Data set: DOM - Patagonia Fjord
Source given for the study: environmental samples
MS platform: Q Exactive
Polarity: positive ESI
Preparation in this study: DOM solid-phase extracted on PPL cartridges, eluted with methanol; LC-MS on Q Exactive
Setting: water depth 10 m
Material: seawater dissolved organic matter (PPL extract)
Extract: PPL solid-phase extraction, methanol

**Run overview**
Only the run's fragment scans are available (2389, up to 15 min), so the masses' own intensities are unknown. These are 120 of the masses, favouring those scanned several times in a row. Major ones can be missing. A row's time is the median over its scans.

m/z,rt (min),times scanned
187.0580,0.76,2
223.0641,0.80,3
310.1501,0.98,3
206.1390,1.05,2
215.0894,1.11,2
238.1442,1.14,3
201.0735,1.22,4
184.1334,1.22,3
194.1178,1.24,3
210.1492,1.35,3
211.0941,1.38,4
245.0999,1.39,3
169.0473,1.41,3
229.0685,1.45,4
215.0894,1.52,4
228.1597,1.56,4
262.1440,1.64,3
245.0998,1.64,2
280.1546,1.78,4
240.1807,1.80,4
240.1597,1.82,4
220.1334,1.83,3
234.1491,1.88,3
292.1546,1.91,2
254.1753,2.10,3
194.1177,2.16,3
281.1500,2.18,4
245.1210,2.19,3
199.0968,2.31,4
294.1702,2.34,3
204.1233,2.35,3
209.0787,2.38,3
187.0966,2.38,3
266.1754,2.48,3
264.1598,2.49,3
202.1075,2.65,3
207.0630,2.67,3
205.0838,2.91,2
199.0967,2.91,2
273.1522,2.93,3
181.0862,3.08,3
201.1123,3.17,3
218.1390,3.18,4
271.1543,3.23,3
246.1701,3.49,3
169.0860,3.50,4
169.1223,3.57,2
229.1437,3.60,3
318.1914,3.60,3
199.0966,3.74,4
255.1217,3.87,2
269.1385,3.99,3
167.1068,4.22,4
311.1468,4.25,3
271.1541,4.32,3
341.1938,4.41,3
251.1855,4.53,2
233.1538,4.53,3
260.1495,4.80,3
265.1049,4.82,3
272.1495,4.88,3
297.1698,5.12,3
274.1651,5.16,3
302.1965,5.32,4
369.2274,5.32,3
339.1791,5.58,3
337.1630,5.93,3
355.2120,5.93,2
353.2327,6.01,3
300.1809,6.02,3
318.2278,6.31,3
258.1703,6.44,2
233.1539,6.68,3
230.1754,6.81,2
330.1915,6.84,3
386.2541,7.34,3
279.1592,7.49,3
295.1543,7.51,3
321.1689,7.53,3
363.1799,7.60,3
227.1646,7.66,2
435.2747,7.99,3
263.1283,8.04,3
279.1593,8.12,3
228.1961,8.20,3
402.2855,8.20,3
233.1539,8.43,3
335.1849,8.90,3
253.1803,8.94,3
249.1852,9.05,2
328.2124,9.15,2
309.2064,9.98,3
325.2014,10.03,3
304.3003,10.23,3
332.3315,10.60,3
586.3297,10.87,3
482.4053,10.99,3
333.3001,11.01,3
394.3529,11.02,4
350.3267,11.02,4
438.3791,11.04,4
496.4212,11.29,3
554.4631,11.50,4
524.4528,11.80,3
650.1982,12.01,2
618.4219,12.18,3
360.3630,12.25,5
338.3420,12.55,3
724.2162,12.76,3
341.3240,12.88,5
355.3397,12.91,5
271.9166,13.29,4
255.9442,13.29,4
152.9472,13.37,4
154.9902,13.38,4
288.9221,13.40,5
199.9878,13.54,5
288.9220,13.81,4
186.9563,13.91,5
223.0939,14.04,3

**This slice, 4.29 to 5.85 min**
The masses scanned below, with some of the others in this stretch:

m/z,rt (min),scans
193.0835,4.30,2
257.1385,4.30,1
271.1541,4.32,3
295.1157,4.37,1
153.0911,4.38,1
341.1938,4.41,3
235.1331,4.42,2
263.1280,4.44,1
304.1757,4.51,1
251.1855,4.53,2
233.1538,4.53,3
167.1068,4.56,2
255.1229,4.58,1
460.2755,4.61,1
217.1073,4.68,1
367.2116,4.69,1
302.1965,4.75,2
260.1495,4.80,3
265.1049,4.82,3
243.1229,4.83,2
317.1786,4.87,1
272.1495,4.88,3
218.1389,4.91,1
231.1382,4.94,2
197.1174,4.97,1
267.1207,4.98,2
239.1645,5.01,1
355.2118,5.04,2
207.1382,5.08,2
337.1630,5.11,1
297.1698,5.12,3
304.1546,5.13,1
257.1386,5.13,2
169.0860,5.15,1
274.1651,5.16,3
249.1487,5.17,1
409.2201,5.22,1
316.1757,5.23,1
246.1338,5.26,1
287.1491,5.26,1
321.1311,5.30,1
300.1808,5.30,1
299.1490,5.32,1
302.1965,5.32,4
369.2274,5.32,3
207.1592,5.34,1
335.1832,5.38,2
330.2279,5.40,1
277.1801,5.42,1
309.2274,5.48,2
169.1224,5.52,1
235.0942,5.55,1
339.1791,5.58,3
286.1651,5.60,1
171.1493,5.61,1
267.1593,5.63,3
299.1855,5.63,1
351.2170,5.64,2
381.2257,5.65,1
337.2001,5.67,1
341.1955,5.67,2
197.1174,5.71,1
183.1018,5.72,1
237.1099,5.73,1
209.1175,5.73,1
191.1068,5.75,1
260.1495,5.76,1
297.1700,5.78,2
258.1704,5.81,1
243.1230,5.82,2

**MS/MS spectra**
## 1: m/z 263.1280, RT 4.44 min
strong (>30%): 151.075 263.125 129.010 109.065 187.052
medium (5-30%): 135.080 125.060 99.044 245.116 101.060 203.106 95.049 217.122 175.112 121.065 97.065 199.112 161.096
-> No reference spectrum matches. Formula: undetermined. Precursor loses H2O to 245.116, C2H4O2 to 203.106. By mass alone: 151.075 C9H11O2+, 125.060 C7H9O2+, 121.065 C8H9O+, 109.065 C7H9O+, 101.060 C5H9O2+, 99.044 C5H7O2+, 97.065 C6H9O+, 95.049 C6H7O+.

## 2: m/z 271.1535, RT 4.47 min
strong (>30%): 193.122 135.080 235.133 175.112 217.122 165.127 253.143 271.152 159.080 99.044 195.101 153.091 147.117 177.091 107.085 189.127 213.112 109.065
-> Likely formula C14H22O5 ([M+H]+, ion C14H23O5+). (p = 0.81).
Peak assignments: m/z 271.152 precursor; m/z 253.143 C14H21O4+ loss of H2O; m/z 235.133 C14H19O3+ loss of 2 H2O; m/z 217.122 C14H17O2+ loss of 3 H2O; m/z 213.112 C11H17O4+ loss of C3H6O; m/z 195.101 C11H15O3+ loss of C3H8O2; m/z 193.122 C12H17O2+ loss of C2H6O3; m/z 189.127 C13H17O+; m/z 177.091 C11H13O2+; m/z 175.112 C12H15O+; m/z 165.127 C11H17O+; m/z 159.080 C11H11O+; m/z 153.091 C9H13O2+; m/z 147.117 C11H15+; m/z 109.065 C7H9O+; m/z 107.085 C8H11+; m/z 99.044 C5H7O2+

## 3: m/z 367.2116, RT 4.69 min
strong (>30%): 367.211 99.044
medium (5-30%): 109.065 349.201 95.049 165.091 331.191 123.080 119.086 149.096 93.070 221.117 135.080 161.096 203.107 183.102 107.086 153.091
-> The ion is C20H31O6+. A better scan would help confirm this. (p = 0.96).
Peak assignments: m/z 367.211 precursor; m/z 349.201 C20H29O5+ loss of H2O; m/z 331.191 C20H27O4+ loss of 2 H2O; m/z 221.117 C13H17O3+; m/z 203.107 C13H15O2+; m/z 183.102 C10H15O3+; m/z 165.091 C10H13O2+; m/z 161.096 C11H13O+; m/z 153.091 C9H13O2+; m/z 119.086 C9H11+; m/z 109.065 C7H9O+; m/z 107.086 C8H11+; m/z 99.044 C5H7O2+; m/z 95.049 C6H7O+; m/z 93.070 C7H9+

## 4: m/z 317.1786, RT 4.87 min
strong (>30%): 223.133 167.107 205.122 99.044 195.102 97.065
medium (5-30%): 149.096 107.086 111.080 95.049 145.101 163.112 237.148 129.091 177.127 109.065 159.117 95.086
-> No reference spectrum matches. Tentative formulas, best first: C16H29O4S+, score 0.51. Top candidate: [M+H]+ of C16H28O4S. If C16H29O4S+: fragment formulas: 237.148 C14H21O3+, 223.133 C13H19O3+, 205.122 C13H17O2+, 195.102 C11H15O3+, 177.127 C12H17O+, 167.107 C10H15O2+, 163.112 C11H15O+, 159.117 C12H15+, 145.101 C11H13+, 129.091 C7H13O2+, 111.080 C7H11O+, 109.065 C7H9O+, 107.086 C8H11+, 99.044 C5H7O2+, 97.065 C6H9O+, 95.086 C7H11+, 95.049 C6H7O+.

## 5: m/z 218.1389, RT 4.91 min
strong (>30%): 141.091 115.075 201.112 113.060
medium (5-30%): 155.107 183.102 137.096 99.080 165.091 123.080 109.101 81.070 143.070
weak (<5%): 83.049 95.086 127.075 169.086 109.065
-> The ion is C10H20NO4+. (p = 1.00).
Peak assignments: m/z 201.112 C10H17O4+ loss of NH3; m/z 183.102 C10H15O3+ loss of H2O + NH3; m/z 165.091 C10H13O2+ loss of 2 H2O + NH3; m/z 155.107 C9H15O2+ loss of CH5NO2; m/z 143.070 C7H11O3+ loss of C3H9NO; m/z 141.091 C8H13O2+ loss of C2H7NO2; m/z 137.096 C9H13O+; m/z 115.075 C6H11O2+; m/z 113.060 C6H9O2+; m/z 109.101 C8H13+; m/z 99.080 C6H11O+; m/z 81.070 C6H9+

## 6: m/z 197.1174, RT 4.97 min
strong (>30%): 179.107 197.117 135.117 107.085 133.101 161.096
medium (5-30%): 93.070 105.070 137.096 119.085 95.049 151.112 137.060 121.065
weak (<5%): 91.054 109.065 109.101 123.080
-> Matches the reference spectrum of Loliolide. Formula C11H16O3, ion [M+H]+, structure CC1(C)CC(O)CC2(C)OC(=O)C=C12.
Peak assignments: m/z 197.117 precursor; m/z 179.107 C11H15O2+ loss of H2O; m/z 161.096 C11H13O+ loss of 2 H2O; m/z 151.112 C10H15O+ loss of CH2O2; m/z 137.096 C9H13O+ loss of C2H4O2; m/z 137.060 C8H9O2+ loss of C3H8O; m/z 135.117 C10H15+ loss of CH2O3; m/z 121.065 C8H9O+ loss of C3H8O2; m/z 119.085 C9H11+ loss of C2H6O3; m/z 109.101 C8H13+ loss of C3H4O3; m/z 109.065 C7H9O+ loss of C4H8O2; m/z 107.085 C8H11+ loss of C3H6O3; m/z 105.070 C8H9+ loss of C3H8O3; m/z 95.049 C6H7O+; m/z 93.070 C7H9+; m/z 91.054 C7H7+

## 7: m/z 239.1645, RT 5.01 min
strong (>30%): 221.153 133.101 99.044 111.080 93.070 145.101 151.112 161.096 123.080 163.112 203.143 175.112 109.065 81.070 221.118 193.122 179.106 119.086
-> The ion is C14H23O3+. (p = 1.00).
Peak assignments: m/z 221.153 C14H21O2+ loss of H2O; m/z 203.143 C14H19O+ loss of 2 H2O; m/z 193.122 C12H17O2+ loss of C2H6O; m/z 179.106 C11H15O2+ loss of C3H8O; m/z 175.112 C12H15O+; m/z 163.112 C11H15O+ loss of C3H8O2; m/z 161.096 C11H13O+; m/z 151.112 C10H15O+ loss of C4H8O2; m/z 145.101 C11H13+; m/z 119.086 C9H11+; m/z 111.080 C7H11O+; m/z 109.065 C7H9O+; m/z 99.044 C5H7O2+; m/z 93.070 C7H9+; m/z 81.070 C6H9+

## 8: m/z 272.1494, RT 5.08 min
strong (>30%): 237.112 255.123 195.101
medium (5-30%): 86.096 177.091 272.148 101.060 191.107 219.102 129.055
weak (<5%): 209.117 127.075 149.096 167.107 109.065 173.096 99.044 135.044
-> The ion is C13H22NO5+. (p = 1.00).
Peak assignments: m/z 272.148 precursor; m/z 255.123 C13H19O5+ loss of NH3; m/z 237.112 C13H17O4+ loss of H2O + NH3; m/z 219.102 C13H15O3+ loss of 2 H2O + NH3; m/z 209.117 C12H17O3+ loss of CH5NO2; m/z 195.101 C11H15O3+ loss of C2H7NO2; m/z 191.107 C12H15O2+; m/z 177.091 C11H13O2+; m/z 129.055 C6H9O3+; m/z 127.075 C7H11O2+; m/z 101.060 C5H9O2+

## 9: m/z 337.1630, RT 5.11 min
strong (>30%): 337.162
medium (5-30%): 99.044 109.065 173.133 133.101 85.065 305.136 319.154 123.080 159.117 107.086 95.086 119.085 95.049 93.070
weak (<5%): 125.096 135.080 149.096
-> Best ion formula, uncertain: C16H26NaO6+. This spectrum alone may not be enough to confirm it. (p = 0.69).
Peak assignments: m/z 337.162 precursor; m/z 305.136 C15H22NaO5+ loss of CH4O; m/z 173.133 C13H17+; m/z 159.117 C12H15+; m/z 119.085 C9H11+; m/z 109.065 C7H9O+; m/z 107.086 C8H11+; m/z 99.044 C5H7O2+; m/z 95.086 C7H11+; m/z 95.049 C6H7O+; m/z 93.070 C7H9+; m/z 85.065 C5H9O+

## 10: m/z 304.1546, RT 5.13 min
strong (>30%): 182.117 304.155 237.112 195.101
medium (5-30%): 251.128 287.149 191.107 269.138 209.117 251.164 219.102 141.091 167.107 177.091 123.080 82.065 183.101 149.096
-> Tentatively Cocaine, COC(=O)C1C(OC(=O)c2ccccc2)CC2CCC1N2C (C17H21NO4, [M+H]+). (p = 0.61). Likely class: Benzene and substituted derivatives.
Peak assignments: m/z 304.155 precursor; m/z 251.128 C14H19O4+ loss of C3H3N; m/z 237.112 C13H17O4+ loss of C4H5N; m/z 219.102 C13H15O3+ loss of C4H7NO; m/z 209.117 C12H17O3+ loss of C5H5NO; m/z 195.101 C11H15O3+; m/z 191.107 C12H15O2+; m/z 183.101 C10H15O3+; m/z 182.117 C10H16NO2+; m/z 177.091 C11H13O2+; m/z 167.107 C10H15O2+; m/z 141.091 C8H13O2+; m/z 82.065 C5H8N+
Possible structures for C17H21NO4 [M+H]+ (probability): Cocaine, COC(=O)C1C(OC(=O)c2ccccc2)CC2CCC1N2C, p=0.61; COC(=O)C1(OC(=O)c2ccccc2)CC2CCC(C1)N2C, p=0.08; COC(=O)C1CC2CCC(C1OC(=O)c1ccccc1)N2C, p=0.06; none of these, p=0.25

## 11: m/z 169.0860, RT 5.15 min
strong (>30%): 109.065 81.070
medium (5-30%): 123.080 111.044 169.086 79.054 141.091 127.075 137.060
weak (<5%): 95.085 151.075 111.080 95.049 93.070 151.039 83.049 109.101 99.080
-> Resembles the [M+H-H2O]+ spectrum of Vanylglycol (COc1cc(C(O)CO)ccc1O, m/z 167.0703); the precursor differs by +H2. Ion formula C9H13O3+. Likely change: two more hydrogens (a reduced form). Treat the relationship as a lead only.
Peak assignments: m/z 169.086 precursor; m/z 151.075 C9H11O2+ loss of H2O; m/z 137.060 C8H9O2+ loss of CH4O; m/z 127.075 C7H11O2+ loss of C2H2O; m/z 111.044 C6H7O2+ loss of C3H6O; m/z 109.065 C7H9O+ loss of C2H4O2; m/z 95.049 C6H7O+ loss of C3H6O2; m/z 93.070 C7H9+ loss of C2H4O3; m/z 83.049 C5H7O+ loss of C4H6O2; m/z 81.070 C6H9+ loss of C3H4O3; m/z 79.054 C6H7+ loss of C3H6O3

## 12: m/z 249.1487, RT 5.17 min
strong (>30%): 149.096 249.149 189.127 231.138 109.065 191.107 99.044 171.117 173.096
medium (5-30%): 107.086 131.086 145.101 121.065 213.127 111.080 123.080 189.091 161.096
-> The ion is C15H21O3+. (p = 1.00).
Peak assignments: m/z 249.149 precursor; m/z 231.138 C15H19O2+ loss of H2O; m/z 213.127 C15H17O+ loss of 2 H2O; m/z 191.107 C12H15O2+ loss of C3H6O; m/z 189.127 C13H17O+ loss of C2H4O2; m/z 189.091 C12H13O2+ loss of C3H8O; m/z 173.096 C12H13O+ loss of C3H8O2; m/z 171.117 C13H15+ loss of C2H6O3; m/z 161.096 C11H13O+ loss of C4H8O2; m/z 145.101 C11H13+; m/z 131.086 C10H11+; m/z 121.065 C8H9O+; m/z 111.080 C7H11O+; m/z 109.065 C7H9O+; m/z 107.086 C8H11+; m/z 99.044 C5H7O2+

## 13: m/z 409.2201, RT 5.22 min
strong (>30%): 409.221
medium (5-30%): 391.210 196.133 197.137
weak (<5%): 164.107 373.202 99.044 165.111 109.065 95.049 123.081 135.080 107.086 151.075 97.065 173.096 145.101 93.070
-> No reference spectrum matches. Formula: undetermined. Precursor loses H2O to 391.210. By mass alone: 164.107 C10H14NO+, 145.101 C11H13+, 109.065 C7H9O+, 107.086 C8H11+, 99.044 C5H7O2+, 97.065 C6H9O+, 95.049 C6H7O+, 93.070 C7H9+.

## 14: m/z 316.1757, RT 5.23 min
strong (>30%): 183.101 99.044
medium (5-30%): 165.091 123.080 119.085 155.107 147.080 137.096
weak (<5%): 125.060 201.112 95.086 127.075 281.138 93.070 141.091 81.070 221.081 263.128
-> The ion is C15H26NO6+. (p = 1.00).
Peak assignments: m/z 183.101 C10H15O3+; m/z 165.091 C10H13O2+; m/z 155.107 C9H15O2+; m/z 147.080 C10H11O+; m/z 137.096 C9H13O+; m/z 125.060 C7H9O2+; m/z 119.085 C9H11+; m/z 99.044 C5H7O2+

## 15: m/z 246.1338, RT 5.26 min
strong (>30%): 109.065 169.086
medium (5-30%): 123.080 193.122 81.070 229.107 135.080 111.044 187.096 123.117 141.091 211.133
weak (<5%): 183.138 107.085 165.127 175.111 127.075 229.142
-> Likely formula C11H16O5 ([M+NH4]+, ion C11H20NO5+). (p = 0.99).
Peak assignments: m/z 229.107 C11H17O5+ loss of NH3; m/z 187.096 C9H15O4+ loss of C2H5NO; m/z 169.086 C9H13O3+ loss of C2H7NO2; m/z 141.091 C8H13O2+; m/z 127.075 C7H11O2+; m/z 123.117 C9H15+; m/z 111.044 C6H7O2+; m/z 109.065 C7H9O+; m/z 107.085 C8H11+; m/z 81.070 C6H9+

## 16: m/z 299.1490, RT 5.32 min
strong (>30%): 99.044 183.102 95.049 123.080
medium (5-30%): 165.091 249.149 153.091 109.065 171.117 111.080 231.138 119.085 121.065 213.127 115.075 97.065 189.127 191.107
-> Likely formula C15H22O6 ([M+H]+, ion C15H23O6+). (p = 0.89).
Peak assignments: m/z 191.107 C12H15O2+; m/z 189.127 C13H17O+; m/z 183.102 C10H15O3+; m/z 171.117 C13H15+; m/z 165.091 C10H13O2+; m/z 153.091 C9H13O2+; m/z 121.065 C8H9O+; m/z 119.085 C9H11+; m/z 115.075 C6H11O2+; m/z 111.080 C7H11O+; m/z 109.065 C7H9O+; m/z 99.044 C5H7O2+; m/z 97.065 C6H9O+; m/z 95.049 C6H7O+

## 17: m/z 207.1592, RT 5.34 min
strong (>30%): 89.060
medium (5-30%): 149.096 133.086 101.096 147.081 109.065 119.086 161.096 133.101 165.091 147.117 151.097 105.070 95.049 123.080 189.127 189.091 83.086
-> Likely Triethylene glycol monobutyl ether, CCCCOCCOCCOCCO or a close isomer (C10H22O4, [M+H]+). (p = 0.73). Likely class: Organooxygen compounds.
Peak assignments: m/z 151.097 C6H15O4+ loss of C4H8; m/z 119.086 C9H11+; m/z 109.065 C7H9O+; m/z 105.070 C8H9+; m/z 101.096 C6H13O+; m/z 95.049 C6H7O+; m/z 89.060 C4H9O2+; m/z 83.086 C6H11+
Possible structures for C10H22O4 [M+H]+ (probability): Triethylene glycol monobutyl ether, CCCCOCCOCCOCCO, p=0.27; none of these, p=0.73

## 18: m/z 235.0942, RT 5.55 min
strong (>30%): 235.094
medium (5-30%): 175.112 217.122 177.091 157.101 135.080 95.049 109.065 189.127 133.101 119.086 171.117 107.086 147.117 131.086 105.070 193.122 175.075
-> The ion is C11H16NaO4+. This ion alone may not settle the call. (p = 0.91).
Peak assignments: m/z 235.094 precursor; m/z 177.091 C11H13O2+; m/z 175.075 C11H11O2+; m/z 131.086 C10H11+; m/z 119.086 C9H11+; m/z 109.065 C7H9O+; m/z 107.086 C8H11+; m/z 105.070 C8H9+; m/z 95.049 C6H7O+

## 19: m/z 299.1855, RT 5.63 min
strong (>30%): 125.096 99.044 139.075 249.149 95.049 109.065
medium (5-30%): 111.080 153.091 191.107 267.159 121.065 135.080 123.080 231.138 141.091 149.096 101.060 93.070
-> Likely formula C16H26O5 ([M+H]+, ion C16H27O5+). (p = 0.78).
Peak assignments: m/z 267.159 C15H23O4+ loss of CH4O; m/z 249.149 C15H21O3+; m/z 231.138 C15H19O2+; m/z 153.091 C9H13O2+; m/z 141.091 C8H13O2+; m/z 139.075 C8H11O2+; m/z 121.065 C8H9O+; m/z 111.080 C7H11O+; m/z 109.065 C7H9O+; m/z 101.060 C5H9O2+; m/z 99.044 C5H7O2+; m/z 95.049 C6H7O+; m/z 93.070 C7H9+
Possible structures for C16H26O5 [M+H]+ (probability): Artemether, COC1OC2OC3(C)CCC4C(C)CCC(C1C)C24OO3, p=0.13; COC1C(=O)CCC(C)(O)C1(O)C1(C)OC1CC=C(C)C, p=0.12; none of these, p=0.75

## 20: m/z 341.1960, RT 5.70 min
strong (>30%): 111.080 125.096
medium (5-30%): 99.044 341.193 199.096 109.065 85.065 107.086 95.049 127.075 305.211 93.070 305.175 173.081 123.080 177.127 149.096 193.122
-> The ion is C18H29O6+. This ion alone may not settle the call. (p = 0.96).
Peak assignments: m/z 341.193 precursor; m/z 305.175 C18H25O4+ loss of 2 H2O; m/z 199.096 C10H15O4+; m/z 193.122 C12H17O2+; m/z 177.127 C12H17O+; m/z 173.081 C8H13O4+; m/z 127.075 C7H11O2+; m/z 111.080 C7H11O+; m/z 109.065 C7H9O+; m/z 107.086 C8H11+; m/z 99.044 C5H7O2+; m/z 95.049 C6H7O+; m/z 93.070 C7H9+; m/z 85.065 C5H9O+

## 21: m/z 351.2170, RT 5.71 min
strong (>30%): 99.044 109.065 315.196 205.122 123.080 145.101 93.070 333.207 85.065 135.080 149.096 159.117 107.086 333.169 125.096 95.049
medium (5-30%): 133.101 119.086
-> The ion is C20H31O5+. (p = 1.00).
Peak assignments: m/z 333.207 C20H29O4+ loss of H2O; m/z 315.196 C20H27O3+ loss of 2 H2O; m/z 205.122 C13H17O2+; m/z 159.117 C12H15+; m/z 145.101 C11H13+; m/z 119.086 C9H11+; m/z 109.065 C7H9O+; m/z 107.086 C8H11+; m/z 99.044 C5H7O2+; m/z 95.049 C6H7O+; m/z 93.070 C7H9+; m/z 85.065 C5H9O+

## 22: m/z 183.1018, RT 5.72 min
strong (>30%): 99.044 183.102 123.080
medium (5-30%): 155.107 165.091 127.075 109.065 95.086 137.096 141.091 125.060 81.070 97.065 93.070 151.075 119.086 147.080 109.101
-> The ion is C10H15O3+. (p = 1.00).
Peak assignments: m/z 183.102 precursor; m/z 165.091 C10H13O2+ loss of H2O; m/z 155.107 C9H15O2+ loss of CO; m/z 151.075 C9H11O2+ loss of CH4O; m/z 147.080 C10H11O+ loss of 2 H2O; m/z 141.091 C8H13O2+ loss of C2H2O; m/z 137.096 C9H13O+ loss of CH2O2; m/z 127.075 C7H11O2+ loss of C3H4O; m/z 125.060 C7H9O2+ loss of C3H6O; m/z 119.086 C9H11+ loss of CH2O2 + H2O; m/z 109.101 C8H13+ loss of C2H2O3; m/z 109.065 C7H9O+ loss of C3H6O2; m/z 99.044 C5H7O2+ loss of C5H8O; m/z 97.065 C6H9O+ loss of C4H6O2; m/z 95.086 C7H11+ loss of C3H4O3; m/z 93.070 C7H9+ loss of C3H6O3; m/z 81.070 C6H9+

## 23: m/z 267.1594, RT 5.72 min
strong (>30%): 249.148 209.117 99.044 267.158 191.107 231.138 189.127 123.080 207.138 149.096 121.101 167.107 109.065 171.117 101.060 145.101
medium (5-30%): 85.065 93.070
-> The ion is C15H23O4+. (p = 1.00).
Peak assignments: m/z 267.158 precursor; m/z 249.148 C15H21O3+ loss of H2O; m/z 231.138 C15H19O2+ loss of 2 H2O; m/z 209.117 C12H17O3+ loss of C3H6O; m/z 207.138 C13H19O2+ loss of C2H4O2; m/z 191.107 C12H15O2+ loss of C3H8O2; m/z 189.127 C13H17O+ loss of C2H6O3; m/z 171.117 C13H15+; m/z 167.107 C10H15O2+; m/z 145.101 C11H13+; m/z 109.065 C7H9O+; m/z 101.060 C5H9O2+; m/z 99.044 C5H7O2+; m/z 93.070 C7H9+; m/z 85.065 C5H9O+

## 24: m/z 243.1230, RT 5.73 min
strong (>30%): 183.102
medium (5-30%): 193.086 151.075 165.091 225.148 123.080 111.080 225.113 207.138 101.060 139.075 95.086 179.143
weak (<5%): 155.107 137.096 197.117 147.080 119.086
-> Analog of Papyracillic acid A (C=C1C(C)C(C)(O)OC12OC(=O)C=C2OC); mass difference +16.0313, +CH4. Formula C12H18O5, [M+H]+. Treat the relationship as a lead only.
Peak assignments: m/z 225.113 C12H17O4+ loss of H2O; m/z 197.117 C11H17O3+ loss of CH2O2; m/z 193.086 C11H13O3+; m/z 183.102 C10H15O3+ loss of C2H4O2; m/z 165.091 C10H13O2+ loss of C2H6O3; m/z 155.107 C9H15O2+ loss of C3H4O3; m/z 151.075 C9H11O2+ loss of C3H8O3; m/z 139.075 C8H11O2+; m/z 137.096 C9H13O+; m/z 111.080 C7H11O+; m/z 101.060 C5H9O2+; m/z 95.086 C7H11+

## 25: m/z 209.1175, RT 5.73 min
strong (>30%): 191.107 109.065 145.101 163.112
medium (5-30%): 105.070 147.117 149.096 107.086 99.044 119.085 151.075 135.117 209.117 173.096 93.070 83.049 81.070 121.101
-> The ion is C12H17O3+. (p = 1.00).
Peak assignments: m/z 209.117 precursor; m/z 191.107 C12H15O2+ loss of H2O; m/z 173.096 C12H13O+ loss of 2 H2O; m/z 163.112 C11H15O+ loss of CH2O2; m/z 151.075 C9H11O2+ loss of C3H6O; m/z 147.117 C11H15+ loss of CH2O3; m/z 145.101 C11H13+ loss of CH2O2 + H2O; m/z 135.117 C10H15+ loss of C2H2O3; m/z 119.085 C9H11+ loss of C3H6O3; m/z 109.065 C7H9O+; m/z 107.086 C8H11+; m/z 105.070 C8H9+; m/z 99.044 C5H7O2+; m/z 93.070 C7H9+; m/z 83.049 C5H7O+; m/z 81.070 C6H9+

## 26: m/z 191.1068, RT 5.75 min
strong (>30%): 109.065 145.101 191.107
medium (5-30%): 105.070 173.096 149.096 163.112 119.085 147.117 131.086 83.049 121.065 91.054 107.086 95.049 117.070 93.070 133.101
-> The ion is C12H15O2+. (p = 1.00).
Peak assignments: m/z 191.107 precursor; m/z 173.096 C12H13O+ loss of H2O; m/z 163.112 C11H15O+ loss of CO; m/z 147.117 C11H15+ loss of CO2; m/z 145.101 C11H13+ loss of CH2O2; m/z 131.086 C10H11+ loss of C2H4O2; m/z 121.065 C8H9O+ loss of C4H6O; m/z 119.085 C9H11+ loss of C3H4O2; m/z 117.070 C9H9+ loss of C3H6O2; m/z 109.065 C7H9O+ loss of C5H6O; m/z 107.086 C8H11+ loss of C4H4O2; m/z 105.070 C8H9+ loss of C4H6O2; m/z 95.049 C6H7O+ loss of C6H8O; m/z 93.070 C7H9+ loss of C5H6O2; m/z 91.054 C7H7+; m/z 83.049 C5H7O+

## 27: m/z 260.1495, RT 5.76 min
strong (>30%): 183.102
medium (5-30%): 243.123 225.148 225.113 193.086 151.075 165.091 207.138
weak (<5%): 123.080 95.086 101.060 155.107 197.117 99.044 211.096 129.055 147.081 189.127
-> Appears at about the same time as scan 24, and together they fit one molecule, C12H18O5, as [M+H]+ there and [M+NH4]+ here. That would make the ion C12H22NO5+.
Peak assignments: m/z 243.123 C12H19O5+ loss of NH3; m/z 225.113 C12H17O4+ loss of H2O + NH3; m/z 193.086 C11H13O3+; m/z 183.102 C10H15O3+ loss of C2H7NO2; m/z 165.091 C10H13O2+; m/z 151.075 C9H11O2+

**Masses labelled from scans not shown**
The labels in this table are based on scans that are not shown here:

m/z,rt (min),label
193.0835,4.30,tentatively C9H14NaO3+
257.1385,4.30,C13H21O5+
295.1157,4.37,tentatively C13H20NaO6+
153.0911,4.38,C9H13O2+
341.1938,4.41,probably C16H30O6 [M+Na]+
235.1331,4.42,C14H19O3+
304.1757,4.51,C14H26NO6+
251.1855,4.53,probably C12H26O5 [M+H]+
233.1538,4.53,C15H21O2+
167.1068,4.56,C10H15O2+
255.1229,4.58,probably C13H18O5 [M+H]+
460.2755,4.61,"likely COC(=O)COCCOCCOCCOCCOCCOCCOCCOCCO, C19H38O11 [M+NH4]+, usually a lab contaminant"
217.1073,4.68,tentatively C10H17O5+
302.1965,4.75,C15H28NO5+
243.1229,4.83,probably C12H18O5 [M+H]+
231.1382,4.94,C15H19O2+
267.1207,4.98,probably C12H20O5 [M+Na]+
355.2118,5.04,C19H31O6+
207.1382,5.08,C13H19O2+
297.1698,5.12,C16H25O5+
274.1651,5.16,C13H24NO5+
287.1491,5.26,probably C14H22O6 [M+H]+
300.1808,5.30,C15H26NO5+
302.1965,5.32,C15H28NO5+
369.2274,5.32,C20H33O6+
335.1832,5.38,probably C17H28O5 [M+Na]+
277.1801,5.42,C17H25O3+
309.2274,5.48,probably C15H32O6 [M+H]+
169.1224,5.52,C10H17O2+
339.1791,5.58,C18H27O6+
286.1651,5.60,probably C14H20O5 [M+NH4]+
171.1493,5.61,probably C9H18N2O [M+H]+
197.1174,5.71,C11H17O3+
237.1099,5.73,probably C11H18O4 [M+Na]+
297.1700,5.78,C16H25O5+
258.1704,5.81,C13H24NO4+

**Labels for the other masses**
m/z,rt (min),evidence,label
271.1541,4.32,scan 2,probably C14H22O5 [M+H]+
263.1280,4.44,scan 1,unknown
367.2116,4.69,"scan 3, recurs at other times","probably C20H31O6+ (perhaps background, or a peak's tail)"
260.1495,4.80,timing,probably [M+NH4]+ of the molecule that gives 243.1229 (C12H18O5)
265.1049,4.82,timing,probably [M+Na]+ of the molecule that gives 243.1229 (C12H18O5)
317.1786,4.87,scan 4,unknown
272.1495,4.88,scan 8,C13H22NO5+
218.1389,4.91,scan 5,C10H20NO4+
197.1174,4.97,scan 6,"putatively Loliolide, C11H16O3 [M+H]+"
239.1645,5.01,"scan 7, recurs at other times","C14H23O3+ (perhaps background, or a peak's tail)"
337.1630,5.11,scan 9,tentatively C16H26NaO6+
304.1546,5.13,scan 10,"tentatively Cocaine, C17H21NO4 [M+H]+"
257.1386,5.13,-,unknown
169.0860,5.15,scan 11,C9H13O3+
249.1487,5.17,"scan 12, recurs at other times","C15H21O3+ (perhaps background, or a peak's tail)"
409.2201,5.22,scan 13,unknown
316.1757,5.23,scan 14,C15H26NO6+
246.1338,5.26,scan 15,probably C11H16O5 [M+NH4]+
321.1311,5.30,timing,probably [M+Na]+ of the molecule that gives 299.1490 (C15H22O6)
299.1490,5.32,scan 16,probably C15H22O6 [M+H]+
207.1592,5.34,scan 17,"likely Triethylene glycol monobutyl ether or an isomer, C10H22O4 [M+H]+, usually a lab contaminant"
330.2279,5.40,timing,probably [M+NH4]+ of the molecule that gives 335.1832 (C17H28O5)
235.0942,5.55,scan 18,probably C11H16NaO4+
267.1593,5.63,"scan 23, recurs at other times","C15H23O4+ (perhaps background, or a peak's tail)"
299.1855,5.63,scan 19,probably C16H26O5 [M+H]+
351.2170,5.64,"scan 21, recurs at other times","C20H31O5+ (perhaps background, or a peak's tail)"
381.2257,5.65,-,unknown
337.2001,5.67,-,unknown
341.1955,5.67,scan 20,probably C18H29O6+
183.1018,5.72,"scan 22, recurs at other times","C10H15O3+ (perhaps background, or a peak's tail)"
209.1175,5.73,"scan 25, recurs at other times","C12H17O3+ (perhaps background, or a peak's tail)"
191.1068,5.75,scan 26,C12H15O2+
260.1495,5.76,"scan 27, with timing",probably [M+NH4]+ of the molecule that gives 243.1230 (C12H18O5)
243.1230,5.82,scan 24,probably C12H18O5 [M+H]+

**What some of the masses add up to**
- At 4.83 min, 3 masses probably come from one molecule, C12H18O5: 243.1229 [M+H]+, 265.1049 [M+Na]+ and 260.1495 [M+NH4]+.
- At 5.32 min, 2 masses probably come from one molecule, C15H22O6: 299.1490 [M+H]+ and 321.1311 [M+Na]+.
- At 5.38 min, 2 masses probably come from one molecule, C17H28O5: 335.1832 [M+Na]+ and 330.2279 [M+NH4]+.
- At 5.82 min, 2 masses probably come from one molecule, C12H18O5: 243.1230 [M+H]+ and 260.1495 [M+NH4]+.